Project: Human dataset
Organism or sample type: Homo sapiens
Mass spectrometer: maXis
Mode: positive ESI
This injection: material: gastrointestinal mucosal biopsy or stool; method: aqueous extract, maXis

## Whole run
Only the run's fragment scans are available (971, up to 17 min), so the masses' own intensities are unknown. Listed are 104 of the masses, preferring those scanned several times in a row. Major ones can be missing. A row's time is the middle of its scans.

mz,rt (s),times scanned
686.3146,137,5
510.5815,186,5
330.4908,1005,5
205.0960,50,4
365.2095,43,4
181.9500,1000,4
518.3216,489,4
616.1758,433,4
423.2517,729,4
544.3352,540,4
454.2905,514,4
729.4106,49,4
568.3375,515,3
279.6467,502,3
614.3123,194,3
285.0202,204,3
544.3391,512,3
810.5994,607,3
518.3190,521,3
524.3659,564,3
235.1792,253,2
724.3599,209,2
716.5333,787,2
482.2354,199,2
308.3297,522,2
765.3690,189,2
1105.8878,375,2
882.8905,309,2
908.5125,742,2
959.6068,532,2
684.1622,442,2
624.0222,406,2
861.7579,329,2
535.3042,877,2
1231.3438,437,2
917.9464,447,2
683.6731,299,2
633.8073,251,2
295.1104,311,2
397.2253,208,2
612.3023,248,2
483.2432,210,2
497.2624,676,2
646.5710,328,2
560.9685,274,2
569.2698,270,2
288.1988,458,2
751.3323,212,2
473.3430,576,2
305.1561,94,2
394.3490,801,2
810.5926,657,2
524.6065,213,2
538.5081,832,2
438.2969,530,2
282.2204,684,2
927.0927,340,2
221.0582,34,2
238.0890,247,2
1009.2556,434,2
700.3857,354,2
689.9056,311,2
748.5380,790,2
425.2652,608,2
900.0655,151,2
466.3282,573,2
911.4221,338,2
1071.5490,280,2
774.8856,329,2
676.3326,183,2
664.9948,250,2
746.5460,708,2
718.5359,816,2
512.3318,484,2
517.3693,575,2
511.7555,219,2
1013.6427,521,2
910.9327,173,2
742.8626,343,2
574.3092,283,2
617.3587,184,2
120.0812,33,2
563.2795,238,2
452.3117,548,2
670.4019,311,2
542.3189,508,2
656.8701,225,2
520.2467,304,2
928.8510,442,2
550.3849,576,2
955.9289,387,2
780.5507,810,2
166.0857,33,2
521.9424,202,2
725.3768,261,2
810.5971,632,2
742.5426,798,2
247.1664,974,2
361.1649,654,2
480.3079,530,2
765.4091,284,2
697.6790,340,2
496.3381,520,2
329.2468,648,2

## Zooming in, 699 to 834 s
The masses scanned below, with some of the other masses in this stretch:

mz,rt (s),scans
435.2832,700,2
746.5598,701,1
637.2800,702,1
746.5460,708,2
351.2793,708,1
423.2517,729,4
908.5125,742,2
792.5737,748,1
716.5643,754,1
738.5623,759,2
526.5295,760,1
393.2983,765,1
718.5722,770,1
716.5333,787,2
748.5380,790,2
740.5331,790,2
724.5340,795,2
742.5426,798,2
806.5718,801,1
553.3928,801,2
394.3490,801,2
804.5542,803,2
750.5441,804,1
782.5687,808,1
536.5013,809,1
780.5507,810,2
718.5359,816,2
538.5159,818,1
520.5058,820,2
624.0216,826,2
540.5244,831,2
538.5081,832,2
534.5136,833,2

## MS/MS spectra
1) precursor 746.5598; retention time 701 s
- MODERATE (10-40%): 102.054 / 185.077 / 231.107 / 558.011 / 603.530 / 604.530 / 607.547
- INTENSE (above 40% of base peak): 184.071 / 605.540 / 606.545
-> Best ion formula, uncertain: C41H81NO8P+. (p = 0.76).
Peak formulas, by exact mass: m/z 102.054 C4H8NO2+ | m/z 184.071 C5H15NO4P+ | m/z 603.530 C39H71O4+ | m/z 604.530 C38H70NO4+ | m/z 606.545 C38H72NO4+ loss of C3H9O4P

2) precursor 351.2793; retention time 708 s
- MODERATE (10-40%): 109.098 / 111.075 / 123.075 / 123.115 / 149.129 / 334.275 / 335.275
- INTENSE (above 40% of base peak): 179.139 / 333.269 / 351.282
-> Neutral losses: H2O to 333.269.

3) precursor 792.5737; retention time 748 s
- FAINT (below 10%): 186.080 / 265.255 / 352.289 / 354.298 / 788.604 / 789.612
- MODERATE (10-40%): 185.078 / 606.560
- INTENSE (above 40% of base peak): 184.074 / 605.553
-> Best ion formula, uncertain: C42H83NO10P+. This scan alone may not settle the call. (p = 0.77).
Peak formulas, by exact mass: m/z 354.298 C21H40NO3+ | m/z 605.553 C39H73O4+ loss of C3H10NO6P | m/z 606.560 C35H77NO4P+ loss of C7H6O6

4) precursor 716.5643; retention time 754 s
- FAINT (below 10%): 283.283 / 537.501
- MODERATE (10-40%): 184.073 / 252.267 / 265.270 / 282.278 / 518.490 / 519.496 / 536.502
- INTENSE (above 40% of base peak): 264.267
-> Tentative: HexCer 34:1;O3 (C40H77NO9, [M+H]+). (hexosylceramide).
Peak formulas, by exact mass: m/z 252.267 C17H34N+ | m/z 264.267 C18H34N+ | m/z 282.278 C18H36NO+ | m/z 518.490 C34H64NO2+ loss of C6H14O7 | m/z 536.502 C34H66NO3+ loss of C6H12O6

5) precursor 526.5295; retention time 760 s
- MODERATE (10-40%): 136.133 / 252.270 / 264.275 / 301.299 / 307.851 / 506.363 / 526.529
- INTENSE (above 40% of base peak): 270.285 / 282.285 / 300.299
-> Not annotated.

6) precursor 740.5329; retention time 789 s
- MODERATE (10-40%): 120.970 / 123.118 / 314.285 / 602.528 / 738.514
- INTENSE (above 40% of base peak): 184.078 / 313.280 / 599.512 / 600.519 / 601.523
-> Neutral losses: C2H8NO4P to 599.512. Low-mass fragments fit 123.118 C9H15+.

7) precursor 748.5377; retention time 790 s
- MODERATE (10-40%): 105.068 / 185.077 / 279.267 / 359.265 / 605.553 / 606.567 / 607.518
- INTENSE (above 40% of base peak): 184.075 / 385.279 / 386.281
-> Best ion formula, uncertain: C40H79NO9P+. This scan alone may not settle the call. (p = 0.72).
Peak formulas, by exact mass: m/z 105.068 C8H9+ | m/z 184.075 C12H10NO+ | m/z 279.267 C19H35O+ | m/z 605.553 C39H73O4+ loss of CH6NO5P | m/z 607.518 C38H72O3P+ loss of C2H7NO6

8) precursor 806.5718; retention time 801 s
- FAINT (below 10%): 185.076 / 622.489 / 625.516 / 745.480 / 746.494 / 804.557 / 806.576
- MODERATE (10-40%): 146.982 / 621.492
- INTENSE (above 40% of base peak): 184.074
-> Ion C46H81NO8P+, likely [M+H]+ of C46H80NO8P; structure open. (p = 0.87). Likely class: Glycerophospholipids. This scan alone may not settle the call.
Peak formulas, by exact mass: m/z 146.982 C4H4O4P+

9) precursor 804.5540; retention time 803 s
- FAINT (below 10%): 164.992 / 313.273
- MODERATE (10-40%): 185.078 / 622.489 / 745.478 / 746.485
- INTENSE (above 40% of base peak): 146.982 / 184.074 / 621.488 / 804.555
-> The ion is C44H80NNaO8P+. (p = 0.98). Likely class: Glycerophospholipids.
Peak formulas, by exact mass: m/z 313.273 C19H37O3+ | m/z 745.478 C41H71NaO8P+ loss of C3H9N | m/z 804.555 precursor

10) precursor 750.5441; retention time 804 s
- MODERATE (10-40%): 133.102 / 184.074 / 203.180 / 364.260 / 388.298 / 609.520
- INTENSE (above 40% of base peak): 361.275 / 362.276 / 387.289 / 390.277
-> The ion is C43H77NO7P+. (p = 1.00). Likely class: Glycerophospholipids.
Peak formulas, by exact mass: m/z 203.180 C15H23+ | m/z 387.289 C25H39O3+ | m/z 609.520 C41H69O3+ loss of C2H8NO4P

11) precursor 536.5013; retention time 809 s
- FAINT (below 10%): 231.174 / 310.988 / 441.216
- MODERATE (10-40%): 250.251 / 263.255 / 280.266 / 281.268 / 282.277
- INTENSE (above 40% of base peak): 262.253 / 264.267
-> Fragments are those of a ceramide. Mass fits Cer 34:2;O2, C34H65NO3, as [M+H]+.
Peak formulas, by exact mass: m/z 231.174 C16H23O+ | m/z 250.251 C17H32N+ | m/z 262.253 C18H32N+ | m/z 264.267 C18H34N+ | m/z 282.277 C18H36NO+

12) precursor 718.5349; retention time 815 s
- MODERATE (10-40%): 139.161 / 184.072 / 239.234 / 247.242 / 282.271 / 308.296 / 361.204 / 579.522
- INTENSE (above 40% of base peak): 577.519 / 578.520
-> The ion is C39H77NO8P+. (p = 0.99). Likely class: Glycerophospholipids.
Peak formulas, by exact mass: m/z 184.072 C5H15NO4P+ | m/z 239.234 C16H31O+ | m/z 247.242 C18H31+ | m/z 308.296 C20H38NO+ | m/z 577.519 C37H69O4+ loss of C2H8NO4P

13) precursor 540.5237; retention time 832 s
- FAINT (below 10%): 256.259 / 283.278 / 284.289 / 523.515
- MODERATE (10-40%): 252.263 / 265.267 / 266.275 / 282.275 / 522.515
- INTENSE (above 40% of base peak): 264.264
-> The ion is C34H68NO3+. What was isolated is the M+2 isotope of that ion.

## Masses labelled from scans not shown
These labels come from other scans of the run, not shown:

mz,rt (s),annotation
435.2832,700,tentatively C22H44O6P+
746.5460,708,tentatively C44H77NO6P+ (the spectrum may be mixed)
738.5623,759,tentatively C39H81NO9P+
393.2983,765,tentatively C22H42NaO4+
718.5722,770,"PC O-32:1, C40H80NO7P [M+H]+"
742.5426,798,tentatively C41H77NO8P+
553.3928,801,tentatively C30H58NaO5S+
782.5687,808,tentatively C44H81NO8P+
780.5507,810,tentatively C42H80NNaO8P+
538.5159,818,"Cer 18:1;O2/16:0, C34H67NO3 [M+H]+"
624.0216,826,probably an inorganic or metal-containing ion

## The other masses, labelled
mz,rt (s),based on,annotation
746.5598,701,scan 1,tentatively C41H81NO8P+
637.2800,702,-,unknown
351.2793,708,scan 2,unknown
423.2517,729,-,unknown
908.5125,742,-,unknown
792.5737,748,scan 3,tentatively C42H83NO10P+
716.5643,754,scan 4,"tentatively HexCer 34:1;O3 or an isomer, C40H77NO9 [M+H]+"
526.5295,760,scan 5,unknown
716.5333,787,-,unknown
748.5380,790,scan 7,tentatively C40H79NO9P+
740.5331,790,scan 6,unknown
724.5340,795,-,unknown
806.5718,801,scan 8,probably C46H80NO8P [M+H]+
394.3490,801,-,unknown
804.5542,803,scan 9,C44H80NNaO8P+
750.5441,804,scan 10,C43H77NO7P+
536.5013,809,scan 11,"Cer 34:2;O2, C34H65NO3 [M+H]+"
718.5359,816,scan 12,C39H77NO8P+
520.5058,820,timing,probably [M+H-H2O]+ of the molecule that gives 538.5159 (Cer 18:1;O2/16:0)
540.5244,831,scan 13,perhaps an isotope peak of C34H68NO3+
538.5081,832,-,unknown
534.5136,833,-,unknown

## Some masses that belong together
- At 818 s, 2 masses probably come from one molecule, Cer 18:1;O2/16:0 (C34H67NO3): 538.5159 [M+H]+ and 520.5058 [M+H-H2O]+.